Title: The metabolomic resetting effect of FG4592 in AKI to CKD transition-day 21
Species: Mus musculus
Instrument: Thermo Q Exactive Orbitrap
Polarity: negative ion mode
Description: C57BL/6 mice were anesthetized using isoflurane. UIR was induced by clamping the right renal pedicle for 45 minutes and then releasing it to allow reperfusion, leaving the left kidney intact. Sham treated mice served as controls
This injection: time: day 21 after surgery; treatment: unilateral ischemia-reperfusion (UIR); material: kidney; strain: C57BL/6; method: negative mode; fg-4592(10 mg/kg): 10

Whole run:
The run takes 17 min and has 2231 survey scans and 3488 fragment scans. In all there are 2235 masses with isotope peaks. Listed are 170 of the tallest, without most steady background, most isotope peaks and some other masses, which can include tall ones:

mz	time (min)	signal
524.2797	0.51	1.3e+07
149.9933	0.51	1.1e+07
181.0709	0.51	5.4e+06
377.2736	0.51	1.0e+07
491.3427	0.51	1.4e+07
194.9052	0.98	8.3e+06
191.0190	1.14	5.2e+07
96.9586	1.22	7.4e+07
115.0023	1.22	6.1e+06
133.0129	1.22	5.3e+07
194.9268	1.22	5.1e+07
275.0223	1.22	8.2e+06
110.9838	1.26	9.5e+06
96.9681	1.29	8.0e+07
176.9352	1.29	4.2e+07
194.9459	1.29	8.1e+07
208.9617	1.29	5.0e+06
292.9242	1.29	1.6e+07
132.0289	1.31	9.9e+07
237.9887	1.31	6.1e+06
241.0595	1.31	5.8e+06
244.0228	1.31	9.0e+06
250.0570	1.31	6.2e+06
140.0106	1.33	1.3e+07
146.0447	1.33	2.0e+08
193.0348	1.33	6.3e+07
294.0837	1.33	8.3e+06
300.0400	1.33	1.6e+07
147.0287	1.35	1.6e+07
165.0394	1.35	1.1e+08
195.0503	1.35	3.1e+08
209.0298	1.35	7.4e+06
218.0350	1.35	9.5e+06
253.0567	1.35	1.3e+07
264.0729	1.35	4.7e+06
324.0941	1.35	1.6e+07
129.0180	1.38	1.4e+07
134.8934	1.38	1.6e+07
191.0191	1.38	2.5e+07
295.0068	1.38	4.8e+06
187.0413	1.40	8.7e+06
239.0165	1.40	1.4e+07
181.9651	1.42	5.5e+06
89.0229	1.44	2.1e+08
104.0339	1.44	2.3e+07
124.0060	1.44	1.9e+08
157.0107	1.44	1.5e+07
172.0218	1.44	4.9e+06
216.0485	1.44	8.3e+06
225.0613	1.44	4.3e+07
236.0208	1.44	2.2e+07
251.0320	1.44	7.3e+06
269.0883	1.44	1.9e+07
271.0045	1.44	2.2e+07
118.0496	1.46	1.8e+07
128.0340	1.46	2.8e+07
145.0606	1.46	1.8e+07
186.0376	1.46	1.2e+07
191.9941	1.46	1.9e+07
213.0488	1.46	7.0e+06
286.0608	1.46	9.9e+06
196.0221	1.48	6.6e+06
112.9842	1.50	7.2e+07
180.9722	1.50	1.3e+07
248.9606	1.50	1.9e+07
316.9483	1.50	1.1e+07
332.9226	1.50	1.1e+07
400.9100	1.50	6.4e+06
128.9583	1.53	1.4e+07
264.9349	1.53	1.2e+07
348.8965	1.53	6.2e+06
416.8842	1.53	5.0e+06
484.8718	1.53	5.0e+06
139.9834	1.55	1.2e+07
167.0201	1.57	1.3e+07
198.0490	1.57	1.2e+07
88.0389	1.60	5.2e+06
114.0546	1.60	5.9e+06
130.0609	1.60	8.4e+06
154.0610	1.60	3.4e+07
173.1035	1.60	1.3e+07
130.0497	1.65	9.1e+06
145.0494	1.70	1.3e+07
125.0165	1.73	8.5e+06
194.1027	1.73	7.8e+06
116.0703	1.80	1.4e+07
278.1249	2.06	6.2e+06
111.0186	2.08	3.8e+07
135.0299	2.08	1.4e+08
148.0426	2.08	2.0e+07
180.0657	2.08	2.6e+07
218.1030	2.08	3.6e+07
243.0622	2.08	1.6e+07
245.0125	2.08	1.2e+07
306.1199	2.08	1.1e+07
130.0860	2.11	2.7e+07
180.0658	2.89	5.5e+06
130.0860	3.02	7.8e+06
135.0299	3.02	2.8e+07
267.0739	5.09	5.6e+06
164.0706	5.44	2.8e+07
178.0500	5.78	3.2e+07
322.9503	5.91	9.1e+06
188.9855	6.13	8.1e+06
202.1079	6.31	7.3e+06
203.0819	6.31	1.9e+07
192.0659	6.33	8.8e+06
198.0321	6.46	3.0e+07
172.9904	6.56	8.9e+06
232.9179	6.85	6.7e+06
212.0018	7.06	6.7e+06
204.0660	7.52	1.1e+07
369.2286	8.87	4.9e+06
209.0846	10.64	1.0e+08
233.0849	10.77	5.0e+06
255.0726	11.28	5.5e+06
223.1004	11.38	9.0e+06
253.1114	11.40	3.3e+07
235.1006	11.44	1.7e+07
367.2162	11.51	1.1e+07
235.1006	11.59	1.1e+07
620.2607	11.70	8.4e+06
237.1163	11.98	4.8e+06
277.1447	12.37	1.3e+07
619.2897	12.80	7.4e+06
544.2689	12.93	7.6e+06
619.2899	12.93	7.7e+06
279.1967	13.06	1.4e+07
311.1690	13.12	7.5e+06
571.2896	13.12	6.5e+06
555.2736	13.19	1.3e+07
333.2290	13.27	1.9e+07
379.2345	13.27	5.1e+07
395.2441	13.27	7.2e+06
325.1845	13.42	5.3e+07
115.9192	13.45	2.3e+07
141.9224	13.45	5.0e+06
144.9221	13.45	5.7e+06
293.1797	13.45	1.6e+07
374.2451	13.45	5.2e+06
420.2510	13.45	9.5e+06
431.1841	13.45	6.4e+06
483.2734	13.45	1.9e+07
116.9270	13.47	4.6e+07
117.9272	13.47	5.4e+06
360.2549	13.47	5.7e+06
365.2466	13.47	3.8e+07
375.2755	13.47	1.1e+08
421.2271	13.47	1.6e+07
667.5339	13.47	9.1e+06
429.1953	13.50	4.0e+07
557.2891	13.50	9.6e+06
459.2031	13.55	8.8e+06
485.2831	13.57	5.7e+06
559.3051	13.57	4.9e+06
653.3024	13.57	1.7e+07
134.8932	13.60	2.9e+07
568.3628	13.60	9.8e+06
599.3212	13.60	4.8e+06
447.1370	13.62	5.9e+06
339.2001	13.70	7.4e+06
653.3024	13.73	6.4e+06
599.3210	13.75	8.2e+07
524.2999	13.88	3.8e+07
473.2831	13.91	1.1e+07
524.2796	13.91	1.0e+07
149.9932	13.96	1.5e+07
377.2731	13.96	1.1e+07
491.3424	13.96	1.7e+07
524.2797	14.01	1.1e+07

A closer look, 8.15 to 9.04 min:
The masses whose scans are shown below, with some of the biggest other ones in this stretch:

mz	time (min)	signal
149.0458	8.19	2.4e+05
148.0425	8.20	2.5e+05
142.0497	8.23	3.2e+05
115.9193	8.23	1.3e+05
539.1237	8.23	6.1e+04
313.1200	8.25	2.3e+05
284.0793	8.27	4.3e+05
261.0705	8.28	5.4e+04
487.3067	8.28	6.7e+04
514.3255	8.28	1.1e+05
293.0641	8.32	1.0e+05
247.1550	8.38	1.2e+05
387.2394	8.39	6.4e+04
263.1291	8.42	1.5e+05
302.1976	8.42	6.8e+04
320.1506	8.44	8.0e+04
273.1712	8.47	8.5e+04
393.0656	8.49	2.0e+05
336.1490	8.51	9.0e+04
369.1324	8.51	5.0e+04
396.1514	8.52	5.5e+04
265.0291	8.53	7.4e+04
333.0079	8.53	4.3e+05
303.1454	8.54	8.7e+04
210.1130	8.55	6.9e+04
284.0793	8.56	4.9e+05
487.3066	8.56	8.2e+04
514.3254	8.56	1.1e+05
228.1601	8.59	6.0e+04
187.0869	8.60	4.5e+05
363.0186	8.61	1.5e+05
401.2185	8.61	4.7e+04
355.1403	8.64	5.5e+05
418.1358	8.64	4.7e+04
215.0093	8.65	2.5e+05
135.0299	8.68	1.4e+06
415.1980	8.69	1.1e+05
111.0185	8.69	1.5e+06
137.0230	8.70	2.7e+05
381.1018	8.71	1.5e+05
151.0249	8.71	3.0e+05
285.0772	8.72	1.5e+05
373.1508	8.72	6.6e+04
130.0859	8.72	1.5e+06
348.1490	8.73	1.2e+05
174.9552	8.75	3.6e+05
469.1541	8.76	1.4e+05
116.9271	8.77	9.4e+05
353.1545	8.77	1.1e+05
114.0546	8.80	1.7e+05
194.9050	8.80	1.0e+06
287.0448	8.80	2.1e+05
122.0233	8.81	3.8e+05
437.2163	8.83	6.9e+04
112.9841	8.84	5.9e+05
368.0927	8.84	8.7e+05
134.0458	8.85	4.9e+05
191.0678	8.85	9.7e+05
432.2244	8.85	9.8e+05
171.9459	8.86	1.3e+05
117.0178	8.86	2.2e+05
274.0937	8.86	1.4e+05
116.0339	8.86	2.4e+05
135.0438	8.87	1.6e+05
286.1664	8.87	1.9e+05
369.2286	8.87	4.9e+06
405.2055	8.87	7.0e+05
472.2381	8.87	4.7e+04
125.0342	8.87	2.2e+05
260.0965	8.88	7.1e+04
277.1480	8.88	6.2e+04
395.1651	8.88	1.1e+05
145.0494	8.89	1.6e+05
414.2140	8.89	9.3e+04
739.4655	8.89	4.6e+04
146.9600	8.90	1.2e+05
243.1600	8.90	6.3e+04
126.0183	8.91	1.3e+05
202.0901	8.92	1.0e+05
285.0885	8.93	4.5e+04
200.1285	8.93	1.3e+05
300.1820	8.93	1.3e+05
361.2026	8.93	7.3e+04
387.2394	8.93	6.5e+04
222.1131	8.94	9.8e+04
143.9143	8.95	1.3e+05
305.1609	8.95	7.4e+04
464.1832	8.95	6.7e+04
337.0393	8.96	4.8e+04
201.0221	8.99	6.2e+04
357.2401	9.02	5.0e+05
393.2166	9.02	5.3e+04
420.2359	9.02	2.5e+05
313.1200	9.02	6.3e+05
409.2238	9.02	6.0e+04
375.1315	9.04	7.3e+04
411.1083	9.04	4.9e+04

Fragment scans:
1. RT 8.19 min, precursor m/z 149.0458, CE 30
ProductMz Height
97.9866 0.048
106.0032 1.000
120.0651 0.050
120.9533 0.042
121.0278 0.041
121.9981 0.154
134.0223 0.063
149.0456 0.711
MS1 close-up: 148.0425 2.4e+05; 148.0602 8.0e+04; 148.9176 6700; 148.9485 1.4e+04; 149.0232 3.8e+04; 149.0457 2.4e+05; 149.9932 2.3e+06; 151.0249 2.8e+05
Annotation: Tentative composition C6H5N4O-.
Peak assignments:
106.0032 = C4N3O- (loss of C2H5N)
149.0456 = C6H5N4O- precursor

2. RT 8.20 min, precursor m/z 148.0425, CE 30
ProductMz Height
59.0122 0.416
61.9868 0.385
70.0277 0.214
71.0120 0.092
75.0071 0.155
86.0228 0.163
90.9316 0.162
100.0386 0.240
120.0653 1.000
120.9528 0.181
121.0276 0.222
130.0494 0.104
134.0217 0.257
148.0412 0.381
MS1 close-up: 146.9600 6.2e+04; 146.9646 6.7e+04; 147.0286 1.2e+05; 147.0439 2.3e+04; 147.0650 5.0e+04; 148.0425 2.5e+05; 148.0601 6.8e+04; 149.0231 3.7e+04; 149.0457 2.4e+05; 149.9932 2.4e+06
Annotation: Precursor loses CH4S to 100.0386. Fragments with one fitting formula: 86.0228 C3H4NO2-, 71.0120 C3H3O2-, 70.0277 C3H4NO-, 59.0122 C2H3O2-.

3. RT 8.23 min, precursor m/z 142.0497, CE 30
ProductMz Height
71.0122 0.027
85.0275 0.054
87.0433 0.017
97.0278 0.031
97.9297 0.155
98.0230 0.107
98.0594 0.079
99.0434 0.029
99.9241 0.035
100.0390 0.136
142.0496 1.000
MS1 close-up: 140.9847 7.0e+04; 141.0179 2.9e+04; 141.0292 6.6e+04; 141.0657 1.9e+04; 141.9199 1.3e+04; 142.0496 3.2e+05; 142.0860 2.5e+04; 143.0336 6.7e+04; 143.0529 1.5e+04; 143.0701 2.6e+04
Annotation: Likely formula C6H9NO3 ([M-H]-, ion C6H8NO3-).
Peak assignments:
71.0122 = C3H3O2- (loss of C3H5NO)
85.0275 = C4H5O2- (loss of C2H3NO)
87.0433 = C4H7O2- (loss of C2HNO)
97.0278 = C5H5O2- (loss of CH3NO)
98.0230 = C4H4NO2- (loss of C2H4O)
98.0594 = C5H8NO- (loss of CO2)
99.0434 = C5H7O2- (loss of HNCO)
100.0390 = C4H6NO2- (loss of C2H2O)
142.0496 = C6H8NO3- precursor

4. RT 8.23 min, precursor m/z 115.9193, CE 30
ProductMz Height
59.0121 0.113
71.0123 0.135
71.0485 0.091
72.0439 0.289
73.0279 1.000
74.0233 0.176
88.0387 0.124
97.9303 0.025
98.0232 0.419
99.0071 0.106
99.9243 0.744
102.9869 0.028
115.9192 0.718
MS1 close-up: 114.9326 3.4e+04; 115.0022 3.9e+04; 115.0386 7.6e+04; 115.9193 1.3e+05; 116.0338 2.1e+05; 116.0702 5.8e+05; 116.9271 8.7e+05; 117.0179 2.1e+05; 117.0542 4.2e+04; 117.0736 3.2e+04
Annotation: No confident match or formula. The spectrum may be mixed.

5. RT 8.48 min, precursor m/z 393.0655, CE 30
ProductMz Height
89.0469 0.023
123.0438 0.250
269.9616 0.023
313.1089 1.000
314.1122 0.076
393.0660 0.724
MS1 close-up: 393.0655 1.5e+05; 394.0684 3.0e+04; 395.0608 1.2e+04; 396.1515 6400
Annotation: Likely formula C18H18O8S ([M-H]-, ion C18H17O8S-).
Peak assignments:
123.0438 = C7H7O2-
313.1089 = C18H17O5- (loss of SO3)

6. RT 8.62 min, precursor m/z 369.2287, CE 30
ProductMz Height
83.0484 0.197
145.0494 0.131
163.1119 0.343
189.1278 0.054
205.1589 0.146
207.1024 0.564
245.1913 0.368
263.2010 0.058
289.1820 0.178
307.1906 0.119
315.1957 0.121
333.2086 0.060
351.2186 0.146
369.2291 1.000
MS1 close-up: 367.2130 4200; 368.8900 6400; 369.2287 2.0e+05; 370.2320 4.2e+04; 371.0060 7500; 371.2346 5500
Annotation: [M-H]-, C20H34O6, CCCCCC(O)C=CC1C(O)CC(O)C1CC(=O)CCCCC(=O)O, 6-keto-PGF1a [level 2].
Peak assignments:
83.0484 = C5H7O-
163.1119 = C11H15O-
189.1278 = C13H17O- (loss of C7H16O5)
205.1589 = C14H21O- (loss of C6H12O5)
207.1024 = C12H15O3- (loss of C8H18O3)
245.1913 = C17H25O- (loss of C3H8O5)
263.2010 = C17H27O2- (loss of C3H6O4)
307.1906 = C18H27O4- (loss of C2H6O2)
315.1957 = C20H27O3- (loss of 3 H2O)
351.2186 = C20H31O5- (loss of H2O)
369.2291 = C20H33O6- precursor

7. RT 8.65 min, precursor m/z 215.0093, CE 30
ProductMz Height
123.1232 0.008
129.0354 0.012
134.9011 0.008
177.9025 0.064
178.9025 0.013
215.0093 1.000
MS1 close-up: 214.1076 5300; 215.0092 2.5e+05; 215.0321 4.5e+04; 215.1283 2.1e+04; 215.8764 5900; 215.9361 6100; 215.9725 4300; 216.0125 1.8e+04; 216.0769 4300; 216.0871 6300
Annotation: Likely inorganic or metal-containing ion.

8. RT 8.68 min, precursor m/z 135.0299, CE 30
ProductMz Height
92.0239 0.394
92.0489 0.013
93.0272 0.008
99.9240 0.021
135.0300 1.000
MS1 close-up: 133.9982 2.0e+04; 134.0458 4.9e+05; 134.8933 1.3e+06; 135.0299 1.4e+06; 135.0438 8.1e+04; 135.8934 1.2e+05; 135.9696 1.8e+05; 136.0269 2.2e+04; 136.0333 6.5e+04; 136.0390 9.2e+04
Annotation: Ion formula C5H3N4O-; adduct and structure open. A better scan would help confirm this.
Peak assignments:
92.0239 = C4H2N3- (loss of HNCO)
135.0300 = C5H3N4O- precursor

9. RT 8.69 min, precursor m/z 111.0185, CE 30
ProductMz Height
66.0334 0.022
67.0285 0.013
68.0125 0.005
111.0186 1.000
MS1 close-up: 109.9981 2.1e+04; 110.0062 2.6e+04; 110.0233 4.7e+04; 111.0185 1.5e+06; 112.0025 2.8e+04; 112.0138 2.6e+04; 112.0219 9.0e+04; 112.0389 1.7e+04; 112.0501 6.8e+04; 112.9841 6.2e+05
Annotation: Likely formula C4H4N2O2 ([M-H]-, ion C4H3N2O2-).

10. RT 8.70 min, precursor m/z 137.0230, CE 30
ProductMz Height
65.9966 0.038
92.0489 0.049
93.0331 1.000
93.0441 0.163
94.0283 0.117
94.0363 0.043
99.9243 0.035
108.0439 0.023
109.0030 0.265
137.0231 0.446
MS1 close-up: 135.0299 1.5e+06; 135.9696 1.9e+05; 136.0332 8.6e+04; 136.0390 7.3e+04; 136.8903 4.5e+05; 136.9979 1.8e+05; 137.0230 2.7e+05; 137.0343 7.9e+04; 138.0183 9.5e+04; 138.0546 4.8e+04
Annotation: Precursor loses CO2 to 93.0331. Formula candidates: C7H5O3-, score 0.70. Top candidate: [M-H]- of C7H6O3. The spectrum may be mixed.

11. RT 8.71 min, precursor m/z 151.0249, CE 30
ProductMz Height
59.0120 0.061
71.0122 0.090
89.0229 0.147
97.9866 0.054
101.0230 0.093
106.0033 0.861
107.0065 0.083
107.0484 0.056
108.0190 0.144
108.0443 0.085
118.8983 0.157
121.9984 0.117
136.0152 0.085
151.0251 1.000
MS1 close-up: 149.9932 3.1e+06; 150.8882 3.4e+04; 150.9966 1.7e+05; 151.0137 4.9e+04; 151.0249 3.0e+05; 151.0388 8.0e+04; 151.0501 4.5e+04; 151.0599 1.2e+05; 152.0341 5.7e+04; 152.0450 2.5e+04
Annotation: Precursor loses CH3NO to 106.0033. Formula candidates: C5H3N4O2-, score 0.69. If C5H3N4O2-: fragment formulas: 121.9984 C4N3O2-, 108.0190 C4H2N3O-, 106.0033 C4N3O-. The spectrum may be mixed.

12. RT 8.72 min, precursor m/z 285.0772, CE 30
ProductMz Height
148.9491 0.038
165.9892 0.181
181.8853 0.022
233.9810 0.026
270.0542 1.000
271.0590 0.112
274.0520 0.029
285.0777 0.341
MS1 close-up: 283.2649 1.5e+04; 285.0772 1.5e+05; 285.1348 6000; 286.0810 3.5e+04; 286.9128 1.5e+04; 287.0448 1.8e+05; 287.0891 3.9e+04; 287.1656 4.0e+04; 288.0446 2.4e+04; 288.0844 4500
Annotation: Likely iron adduct ion: FeC13H20NONa-.

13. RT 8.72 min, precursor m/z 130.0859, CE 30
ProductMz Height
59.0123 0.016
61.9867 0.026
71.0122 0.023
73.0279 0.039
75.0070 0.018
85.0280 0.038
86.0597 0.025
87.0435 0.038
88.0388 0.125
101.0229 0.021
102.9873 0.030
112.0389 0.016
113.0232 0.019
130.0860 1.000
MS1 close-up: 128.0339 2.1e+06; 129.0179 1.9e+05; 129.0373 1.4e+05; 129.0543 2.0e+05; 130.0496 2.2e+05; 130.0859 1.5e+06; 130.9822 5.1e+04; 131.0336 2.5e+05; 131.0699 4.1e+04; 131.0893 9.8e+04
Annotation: Tentative composition C6H12NO2-.
Peak assignments:
59.0123 = C2H3O2- (loss of C4H9N)
71.0122 = C3H3O2- (loss of C3H9N)
73.0279 = C3H5O2- (loss of C3H7N)
85.0280 = C4H5O2- (loss of C2H7N)
86.0597 = C4H8NO- (loss of C2H4O)
87.0435 = C4H7O2- (loss of C2H5N)
88.0388 = C3H6NO2- (loss of C3H6)
130.0860 = C6H12NO2- precursor

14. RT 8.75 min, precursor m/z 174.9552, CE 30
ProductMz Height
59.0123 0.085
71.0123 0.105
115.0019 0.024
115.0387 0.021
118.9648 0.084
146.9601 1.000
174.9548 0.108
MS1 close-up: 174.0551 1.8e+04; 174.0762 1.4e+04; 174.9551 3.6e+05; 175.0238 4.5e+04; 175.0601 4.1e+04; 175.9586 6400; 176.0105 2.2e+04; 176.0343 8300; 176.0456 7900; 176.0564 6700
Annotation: Likely inorganic or metal-containing ion.

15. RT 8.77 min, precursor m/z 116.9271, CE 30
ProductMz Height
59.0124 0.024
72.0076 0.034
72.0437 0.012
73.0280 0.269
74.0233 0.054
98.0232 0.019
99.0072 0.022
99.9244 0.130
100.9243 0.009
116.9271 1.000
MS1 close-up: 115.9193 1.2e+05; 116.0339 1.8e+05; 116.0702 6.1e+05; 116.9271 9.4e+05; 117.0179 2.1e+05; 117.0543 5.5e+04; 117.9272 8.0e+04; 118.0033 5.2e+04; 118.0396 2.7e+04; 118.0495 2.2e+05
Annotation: Unknown.

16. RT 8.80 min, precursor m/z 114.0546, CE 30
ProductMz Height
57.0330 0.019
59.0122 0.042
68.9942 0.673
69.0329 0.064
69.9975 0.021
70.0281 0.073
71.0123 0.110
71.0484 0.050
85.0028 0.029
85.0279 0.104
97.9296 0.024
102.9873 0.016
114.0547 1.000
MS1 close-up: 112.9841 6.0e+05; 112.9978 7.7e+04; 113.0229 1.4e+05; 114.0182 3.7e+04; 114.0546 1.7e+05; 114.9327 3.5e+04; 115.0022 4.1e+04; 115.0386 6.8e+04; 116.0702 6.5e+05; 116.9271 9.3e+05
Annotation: Likely formula C5H9NO2 ([M-H]-, ion C5H8NO2-).

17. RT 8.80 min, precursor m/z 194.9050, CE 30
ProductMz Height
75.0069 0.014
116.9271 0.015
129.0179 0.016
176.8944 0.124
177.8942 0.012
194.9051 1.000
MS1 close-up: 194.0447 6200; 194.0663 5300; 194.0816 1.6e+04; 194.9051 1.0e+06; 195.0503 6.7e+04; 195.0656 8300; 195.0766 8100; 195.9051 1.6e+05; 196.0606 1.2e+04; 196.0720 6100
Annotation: Likely inorganic or metal-containing ion.

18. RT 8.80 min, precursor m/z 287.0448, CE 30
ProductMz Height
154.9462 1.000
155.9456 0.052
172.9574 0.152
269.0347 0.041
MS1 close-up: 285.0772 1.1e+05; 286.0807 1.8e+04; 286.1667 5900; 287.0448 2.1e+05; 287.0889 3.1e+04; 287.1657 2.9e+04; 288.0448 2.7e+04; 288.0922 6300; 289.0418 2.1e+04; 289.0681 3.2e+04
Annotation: Likely inorganic or metal-containing ion.

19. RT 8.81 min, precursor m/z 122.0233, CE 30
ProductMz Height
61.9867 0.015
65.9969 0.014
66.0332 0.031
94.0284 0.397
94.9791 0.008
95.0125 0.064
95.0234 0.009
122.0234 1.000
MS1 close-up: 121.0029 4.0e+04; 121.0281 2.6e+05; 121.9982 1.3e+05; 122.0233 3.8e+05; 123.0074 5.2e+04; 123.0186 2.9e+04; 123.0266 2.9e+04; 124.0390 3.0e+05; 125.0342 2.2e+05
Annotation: Likely formula C6H5NO2 ([M-H]-, ion C6H4NO2-).
Peak assignments:
66.0332 = C4H4N- (loss of C2O2)
94.0284 = C5H4NO- (loss of CO)
95.0125 = C5H3O2- (loss of HCN)
122.0234 = C6H4NO2- precursor

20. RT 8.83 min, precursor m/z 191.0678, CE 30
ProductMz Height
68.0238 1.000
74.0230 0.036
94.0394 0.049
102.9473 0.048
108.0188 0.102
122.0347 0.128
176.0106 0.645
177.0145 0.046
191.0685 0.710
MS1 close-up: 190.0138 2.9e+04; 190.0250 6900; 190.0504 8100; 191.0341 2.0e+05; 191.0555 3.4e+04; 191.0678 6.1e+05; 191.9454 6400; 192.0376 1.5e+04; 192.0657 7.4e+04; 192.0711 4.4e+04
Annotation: [M-H]- of C7H8N6O; best candidate, uncertain: 1,3-bis(1,2,4-triazol-1-yl)propan-2-one, O=C(Cn1cncn1)Cn1cncn1.
Possible structures for C7H8N6O [M-H]- (probability):
1,3-bis(1,2,4-triazol-1-yl)propan-2-one, O=C(Cn1cncn1)Cn1cncn1, p=0.56
something else, p=0.44
Peak assignments:
94.0394 = C4H4N3- (loss of C3H3N3O)
108.0188 = C4H2N3O- (loss of C3H5N3)
122.0347 = C5H4N3O- (loss of C2H3N3)
191.0685 = C7H7N6O- precursor

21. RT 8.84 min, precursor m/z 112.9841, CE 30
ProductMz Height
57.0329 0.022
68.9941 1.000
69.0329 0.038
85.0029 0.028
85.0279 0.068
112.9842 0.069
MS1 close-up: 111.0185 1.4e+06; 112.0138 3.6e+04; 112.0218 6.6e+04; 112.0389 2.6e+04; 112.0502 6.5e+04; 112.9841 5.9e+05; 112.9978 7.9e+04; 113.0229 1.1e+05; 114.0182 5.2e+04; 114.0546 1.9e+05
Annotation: Likely Trifluoroacetic acid, O=C(O)C(F)(F)F (C2HF3O2, [M-H]-). Class: Carboxylic acids and derivatives.
Possible structures for C2HF3O2 [M-H]- (probability):
Trifluoroacetic acid, O=C(O)C(F)(F)F, p=0.82
something else, p=0.18
Peak assignments:
68.9941 = CF3- (loss of CO2)
112.9842 = C2F3O2- precursor

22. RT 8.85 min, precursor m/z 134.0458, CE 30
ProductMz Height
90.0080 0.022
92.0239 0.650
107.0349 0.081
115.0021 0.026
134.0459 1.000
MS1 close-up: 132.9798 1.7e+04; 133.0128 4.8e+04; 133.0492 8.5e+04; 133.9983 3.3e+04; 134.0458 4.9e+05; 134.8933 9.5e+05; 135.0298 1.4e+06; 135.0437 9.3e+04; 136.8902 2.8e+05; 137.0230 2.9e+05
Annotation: Ion formula C5H4N5-; adduct and structure open. A better scan would help confirm this.
Peak assignments:
92.0239 = C4H2N3- (loss of CH2N2)
107.0349 = C4H3N4- (loss of HCN)
134.0459 = C5H4N5- precursor

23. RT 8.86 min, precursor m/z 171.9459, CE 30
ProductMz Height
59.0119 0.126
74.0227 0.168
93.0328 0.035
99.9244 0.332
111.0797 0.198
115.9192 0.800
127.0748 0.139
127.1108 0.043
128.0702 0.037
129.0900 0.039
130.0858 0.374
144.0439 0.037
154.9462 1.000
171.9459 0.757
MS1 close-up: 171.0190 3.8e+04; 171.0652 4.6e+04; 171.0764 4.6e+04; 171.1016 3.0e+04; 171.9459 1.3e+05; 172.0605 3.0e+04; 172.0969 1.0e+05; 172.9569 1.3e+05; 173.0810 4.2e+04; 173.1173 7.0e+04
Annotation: No annotation. The spectrum may be mixed.

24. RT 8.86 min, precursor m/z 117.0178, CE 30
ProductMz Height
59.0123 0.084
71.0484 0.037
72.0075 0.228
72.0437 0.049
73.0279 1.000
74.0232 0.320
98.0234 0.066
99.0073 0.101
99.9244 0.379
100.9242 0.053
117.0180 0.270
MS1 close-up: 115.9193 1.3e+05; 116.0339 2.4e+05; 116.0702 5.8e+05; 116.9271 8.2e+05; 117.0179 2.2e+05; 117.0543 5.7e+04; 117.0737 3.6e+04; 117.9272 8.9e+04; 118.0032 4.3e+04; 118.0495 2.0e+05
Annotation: Precursor loses CO2 to 73.0279. Fragments with one fitting formula: 73.0279 C3H5O2-, 72.0075 C2H2NO2-, 59.0123 C2H3O2-. The spectrum may be mixed.

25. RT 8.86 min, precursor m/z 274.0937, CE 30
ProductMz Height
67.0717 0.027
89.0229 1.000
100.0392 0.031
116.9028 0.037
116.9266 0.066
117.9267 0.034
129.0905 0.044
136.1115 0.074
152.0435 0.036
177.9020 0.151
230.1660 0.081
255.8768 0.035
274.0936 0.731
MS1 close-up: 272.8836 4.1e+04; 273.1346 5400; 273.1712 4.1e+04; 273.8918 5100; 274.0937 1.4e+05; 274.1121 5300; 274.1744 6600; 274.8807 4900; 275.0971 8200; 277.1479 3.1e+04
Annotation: Ion formula C11H16NO7-; adduct and structure open. A better scan would help confirm this.
Peak assignments:
89.0229 = C3H5O3- (loss of C8H11NO4)
129.0905 = C7H13O2- (loss of C4H3NO5)
274.0936 = C11H16NO7- precursor

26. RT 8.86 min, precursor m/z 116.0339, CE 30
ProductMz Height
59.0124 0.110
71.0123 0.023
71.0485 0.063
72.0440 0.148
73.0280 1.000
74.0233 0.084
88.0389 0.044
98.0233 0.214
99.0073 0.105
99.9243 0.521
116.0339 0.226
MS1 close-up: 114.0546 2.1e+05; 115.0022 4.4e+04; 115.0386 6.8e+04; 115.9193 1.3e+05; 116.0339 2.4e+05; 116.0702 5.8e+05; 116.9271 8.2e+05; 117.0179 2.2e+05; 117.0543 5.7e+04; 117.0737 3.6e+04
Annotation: Likely formula C4H7NO3 ([M-H]-, ion C4H6NO3-). A better scan would help confirm this. The spectrum may be mixed.
Possible structures for C4H7NO3 [M-H]- (probability):
Succinamic acid, NC(=O)CCC(=O)O, p=0.44
3-amino-2-methyl-3-oxopropanoic acid, CC(C(N)=O)C(=O)O, p=0.05
something else, p=0.51
Peak assignments:
59.0124 = C2H3O2- (loss of C2H3NO)
72.0440 = C3H6NO- (loss of CO2)
73.0280 = C3H5O2- (loss of HNCO)
74.0233 = C2H4NO2- (loss of C2H2O)
88.0389 = C3H6NO2- (loss of CO)
98.0233 = C4H4NO2- (loss of H2O)
99.0073 = C4H3O3- (loss of NH3)
116.0339 = C4H6NO3- precursor

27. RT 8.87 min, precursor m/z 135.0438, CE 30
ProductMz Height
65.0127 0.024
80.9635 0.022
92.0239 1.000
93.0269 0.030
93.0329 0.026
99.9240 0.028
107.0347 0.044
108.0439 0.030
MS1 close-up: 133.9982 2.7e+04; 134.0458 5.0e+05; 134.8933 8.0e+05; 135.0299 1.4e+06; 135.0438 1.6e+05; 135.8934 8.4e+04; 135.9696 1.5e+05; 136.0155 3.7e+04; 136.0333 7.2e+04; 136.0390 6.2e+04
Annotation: Likely formula C8H8O2 ([M-H]-, ion C8H7O2-). The spectrum may be mixed.

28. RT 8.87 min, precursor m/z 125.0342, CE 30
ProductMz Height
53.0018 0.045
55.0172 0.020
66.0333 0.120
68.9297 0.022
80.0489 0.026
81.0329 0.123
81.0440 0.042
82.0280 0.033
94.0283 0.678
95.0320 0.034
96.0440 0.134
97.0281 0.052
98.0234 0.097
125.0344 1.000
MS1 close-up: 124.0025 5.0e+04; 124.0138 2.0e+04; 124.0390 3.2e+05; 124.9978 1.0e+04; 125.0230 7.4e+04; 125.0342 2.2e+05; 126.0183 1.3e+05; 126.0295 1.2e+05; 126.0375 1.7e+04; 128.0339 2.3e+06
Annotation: Likely formula C5H6N2O2 ([M-H]-, ion C5H5N2O2-).

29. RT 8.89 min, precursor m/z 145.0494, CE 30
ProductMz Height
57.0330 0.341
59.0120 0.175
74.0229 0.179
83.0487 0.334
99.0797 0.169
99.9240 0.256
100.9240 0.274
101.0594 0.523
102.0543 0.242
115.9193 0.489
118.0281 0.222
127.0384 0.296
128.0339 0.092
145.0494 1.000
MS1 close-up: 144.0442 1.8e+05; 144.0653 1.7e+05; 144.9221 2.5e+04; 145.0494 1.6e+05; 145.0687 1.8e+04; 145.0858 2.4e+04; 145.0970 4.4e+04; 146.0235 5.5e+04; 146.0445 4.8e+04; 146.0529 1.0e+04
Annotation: Ion formula C6H9O4-; adduct and structure open.

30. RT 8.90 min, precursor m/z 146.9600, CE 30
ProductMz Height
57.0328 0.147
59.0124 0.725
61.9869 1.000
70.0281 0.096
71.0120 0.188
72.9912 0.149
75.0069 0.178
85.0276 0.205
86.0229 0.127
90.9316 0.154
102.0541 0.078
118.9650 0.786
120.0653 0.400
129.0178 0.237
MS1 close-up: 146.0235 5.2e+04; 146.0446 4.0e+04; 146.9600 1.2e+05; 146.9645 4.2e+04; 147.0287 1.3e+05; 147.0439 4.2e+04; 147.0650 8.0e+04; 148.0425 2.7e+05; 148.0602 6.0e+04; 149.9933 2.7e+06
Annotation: Precursor loses CO to 118.9650. Fragments with one fitting formula: 72.9912 C2HO3-. The spectrum may be mixed.

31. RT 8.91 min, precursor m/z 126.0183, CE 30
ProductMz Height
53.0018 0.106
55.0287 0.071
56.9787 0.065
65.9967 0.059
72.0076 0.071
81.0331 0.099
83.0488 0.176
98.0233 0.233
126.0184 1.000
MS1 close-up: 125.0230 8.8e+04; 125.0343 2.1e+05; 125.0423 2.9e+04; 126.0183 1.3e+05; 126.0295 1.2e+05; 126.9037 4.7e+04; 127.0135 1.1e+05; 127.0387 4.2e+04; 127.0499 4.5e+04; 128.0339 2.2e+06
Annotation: Ion formula C5H4NO3-; adduct and structure open.
Peak assignments:
53.0018 = C3HO- (loss of C2H3NO2)
65.9967 = C3NO- (loss of C2H4O2)
72.0076 = C2H2NO2- (loss of C3H2O)
98.0233 = C4H4NO2- (loss of CO)
126.0184 = C5H4NO3- precursor

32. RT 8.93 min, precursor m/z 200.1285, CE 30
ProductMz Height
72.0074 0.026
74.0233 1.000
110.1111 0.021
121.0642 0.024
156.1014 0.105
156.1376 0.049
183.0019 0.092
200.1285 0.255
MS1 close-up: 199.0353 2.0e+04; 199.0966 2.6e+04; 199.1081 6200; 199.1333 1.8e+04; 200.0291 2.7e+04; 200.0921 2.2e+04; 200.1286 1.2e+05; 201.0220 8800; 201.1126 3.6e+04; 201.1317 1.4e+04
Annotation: [M-H]- of C10H19NO3; best candidate, uncertain: Capryloylglycine, CCCCCCCC(=O)NCC(=O)O.
Possible structures for C10H19NO3 [M-H]- (probability):
Capryloylglycine, CCCCCCCC(=O)NCC(=O)O, p=0.55
something else, p=0.45
Peak assignments:
74.0233 = C2H4NO2- (loss of C8H14O)
156.1014 = C8H14NO2- (loss of C2H4O)
156.1376 = C9H18NO- (loss of CO2)
200.1285 = C10H18NO3- precursor

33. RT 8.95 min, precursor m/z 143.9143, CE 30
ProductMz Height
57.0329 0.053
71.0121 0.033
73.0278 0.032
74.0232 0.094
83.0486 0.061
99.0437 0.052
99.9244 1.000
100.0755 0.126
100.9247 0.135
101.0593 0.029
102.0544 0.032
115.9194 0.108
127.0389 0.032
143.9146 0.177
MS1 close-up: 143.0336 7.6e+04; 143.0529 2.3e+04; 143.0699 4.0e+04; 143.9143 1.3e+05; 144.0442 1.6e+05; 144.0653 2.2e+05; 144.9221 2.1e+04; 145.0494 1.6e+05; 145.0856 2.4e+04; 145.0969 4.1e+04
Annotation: Precursor loses CO2 to 99.9244. The spectrum may be mixed.

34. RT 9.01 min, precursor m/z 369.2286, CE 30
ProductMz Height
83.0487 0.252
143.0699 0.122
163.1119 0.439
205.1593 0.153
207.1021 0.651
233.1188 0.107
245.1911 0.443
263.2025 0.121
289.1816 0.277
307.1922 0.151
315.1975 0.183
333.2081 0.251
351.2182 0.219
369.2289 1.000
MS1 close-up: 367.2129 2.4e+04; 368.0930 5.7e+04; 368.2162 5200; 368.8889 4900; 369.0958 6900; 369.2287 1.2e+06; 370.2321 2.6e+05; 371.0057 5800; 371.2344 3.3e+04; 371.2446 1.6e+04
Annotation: Putatively 6-keto-PGF1a (C20H34O6, [M-H]-): CCCCCC(O)C=CC1C(O)CC(O)C1CC(=O)CCCCC(=O)O.
Peak assignments:
83.0487 = C5H7O-
143.0699 = C7H11O3-
163.1119 = C11H15O-
205.1593 = C14H21O- (loss of C6H12O5)
207.1021 = C12H15O3- (loss of C8H18O3)
245.1911 = C17H25O- (loss of C3H8O5)
289.1816 = C18H25O3-
307.1922 = C18H27O4- (loss of C2H6O2)
351.2182 = C20H31O5- (loss of H2O)
369.2289 = C20H33O6- precursor

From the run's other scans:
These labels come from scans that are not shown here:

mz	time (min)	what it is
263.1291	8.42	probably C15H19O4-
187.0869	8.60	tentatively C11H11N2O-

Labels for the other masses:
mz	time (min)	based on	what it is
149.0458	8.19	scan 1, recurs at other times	tentatively C6H5N4O- (perhaps background, or a peak's tail)
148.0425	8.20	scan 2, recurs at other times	unknown (perhaps background, or a peak's tail)
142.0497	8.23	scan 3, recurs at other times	probably C6H9NO3 [M-H]- (perhaps background, or a peak's tail)
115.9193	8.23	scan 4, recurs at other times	unknown (perhaps background, or a peak's tail)
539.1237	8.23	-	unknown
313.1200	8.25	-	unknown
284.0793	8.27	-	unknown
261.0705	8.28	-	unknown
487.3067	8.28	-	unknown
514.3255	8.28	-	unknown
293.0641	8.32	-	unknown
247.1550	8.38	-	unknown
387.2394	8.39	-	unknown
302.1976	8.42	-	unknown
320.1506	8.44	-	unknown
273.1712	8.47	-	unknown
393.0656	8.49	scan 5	probably C18H18O8S [M-H]-
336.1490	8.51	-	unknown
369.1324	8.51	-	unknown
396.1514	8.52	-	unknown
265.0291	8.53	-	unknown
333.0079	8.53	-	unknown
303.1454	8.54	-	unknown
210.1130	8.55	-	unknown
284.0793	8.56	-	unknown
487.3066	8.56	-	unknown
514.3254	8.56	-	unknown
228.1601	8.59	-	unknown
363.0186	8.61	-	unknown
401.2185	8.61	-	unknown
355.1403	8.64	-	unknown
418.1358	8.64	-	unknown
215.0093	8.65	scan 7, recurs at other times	probably an inorganic or metal-containing ion (perhaps background, or a peak's tail)
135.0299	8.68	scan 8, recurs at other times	probably C5H3N4O- (perhaps background, or a peak's tail)
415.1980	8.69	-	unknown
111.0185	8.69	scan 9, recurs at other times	probably C4H4N2O2 [M-H]- (perhaps background, or a peak's tail)
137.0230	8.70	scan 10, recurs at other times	unknown (perhaps background, or a peak's tail)
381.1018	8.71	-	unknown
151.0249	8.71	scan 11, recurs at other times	unknown (perhaps background, or a peak's tail)
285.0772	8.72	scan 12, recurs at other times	probably an iron adduct ion (perhaps background, or a peak's tail)
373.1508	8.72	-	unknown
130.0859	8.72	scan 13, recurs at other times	tentatively C6H12NO2- (perhaps background, or a peak's tail)
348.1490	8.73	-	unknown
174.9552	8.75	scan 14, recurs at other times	probably an inorganic or metal-containing ion (perhaps background, or a peak's tail)
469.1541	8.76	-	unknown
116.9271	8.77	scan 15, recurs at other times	unknown (perhaps background, or a peak's tail)
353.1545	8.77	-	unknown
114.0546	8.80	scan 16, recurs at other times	probably C5H9NO2 [M-H]- (perhaps background, or a peak's tail)
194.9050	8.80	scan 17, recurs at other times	probably an inorganic or metal-containing ion (perhaps background, or a peak's tail)
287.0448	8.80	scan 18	probably an inorganic or metal-containing ion
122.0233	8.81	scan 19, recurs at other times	probably C6H5NO2 [M-H]- (perhaps background, or a peak's tail)
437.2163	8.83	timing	probably [M-H+HCOONa]- of the molecule that gives 369.2286 (putatively 6-keto-PGF1a)
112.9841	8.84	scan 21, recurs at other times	likely Trifluoroacetic acid, C2HF3O2 [M-H]-, usually a lab contaminant (perhaps background, or a peak's tail)
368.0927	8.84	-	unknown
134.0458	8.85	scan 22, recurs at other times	probably C5H4N5- (perhaps background, or a peak's tail)
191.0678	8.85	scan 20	tentatively 1,3-bis(1,2,4-triazol-1-yl)propan-2-one, C7H8N6O [M-H]-
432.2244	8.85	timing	probably [M+NO3]- of the molecule that gives 369.2286 (putatively 6-keto-PGF1a)
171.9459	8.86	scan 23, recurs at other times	unknown (perhaps background, or a peak's tail)
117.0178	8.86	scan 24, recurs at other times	unknown (perhaps background, or a peak's tail)
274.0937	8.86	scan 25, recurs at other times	probably C11H16NO7- (perhaps background, or a peak's tail)
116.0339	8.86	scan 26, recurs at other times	probably C4H7NO3 [M-H]- (the spectrum may be mixed) (perhaps background, or a peak's tail)
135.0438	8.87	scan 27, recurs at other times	probably C8H8O2 [M-H]- (the spectrum may be mixed) (perhaps background, or a peak's tail)
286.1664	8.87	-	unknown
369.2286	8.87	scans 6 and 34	putatively 6-keto-PGF1a, C20H34O6 [M-H]-
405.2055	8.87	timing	probably [M+Cl]- of the molecule that gives 369.2286 (putatively 6-keto-PGF1a)
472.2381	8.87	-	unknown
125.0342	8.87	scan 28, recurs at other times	probably C5H6N2O2 [M-H]- (perhaps background, or a peak's tail)
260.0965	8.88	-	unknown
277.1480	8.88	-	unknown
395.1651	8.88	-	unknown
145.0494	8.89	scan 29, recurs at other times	probably C6H9O4- (perhaps background, or a peak's tail)
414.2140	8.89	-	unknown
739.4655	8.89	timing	probably [2M-H]- of the molecule that gives 369.2286 (putatively 6-keto-PGF1a)
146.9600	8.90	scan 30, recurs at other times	unknown (perhaps background, or a peak's tail)
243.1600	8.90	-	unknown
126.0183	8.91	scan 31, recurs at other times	C5H4NO3- (perhaps background, or a peak's tail)
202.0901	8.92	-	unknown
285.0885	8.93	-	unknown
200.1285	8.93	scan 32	tentatively Capryloylglycine, C10H19NO3 [M-H]-
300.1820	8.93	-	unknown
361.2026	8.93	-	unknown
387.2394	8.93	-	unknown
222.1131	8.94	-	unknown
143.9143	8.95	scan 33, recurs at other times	unknown (perhaps background, or a peak's tail)
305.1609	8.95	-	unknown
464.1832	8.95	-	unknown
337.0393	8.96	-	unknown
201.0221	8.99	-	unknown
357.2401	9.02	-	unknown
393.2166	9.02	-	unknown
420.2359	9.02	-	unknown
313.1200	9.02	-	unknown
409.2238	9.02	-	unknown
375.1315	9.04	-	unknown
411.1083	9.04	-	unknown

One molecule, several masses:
- At 8.87 min, 5 masses probably come from one molecule, putatively 6-keto-PGF1a (C20H34O6): 369.2286 [M-H]-, 405.2055 [M+Cl]-, 432.2244 [M+NO3]-, 437.2163 [M-H+HCOONa]- and 739.4655 [2M-H]-.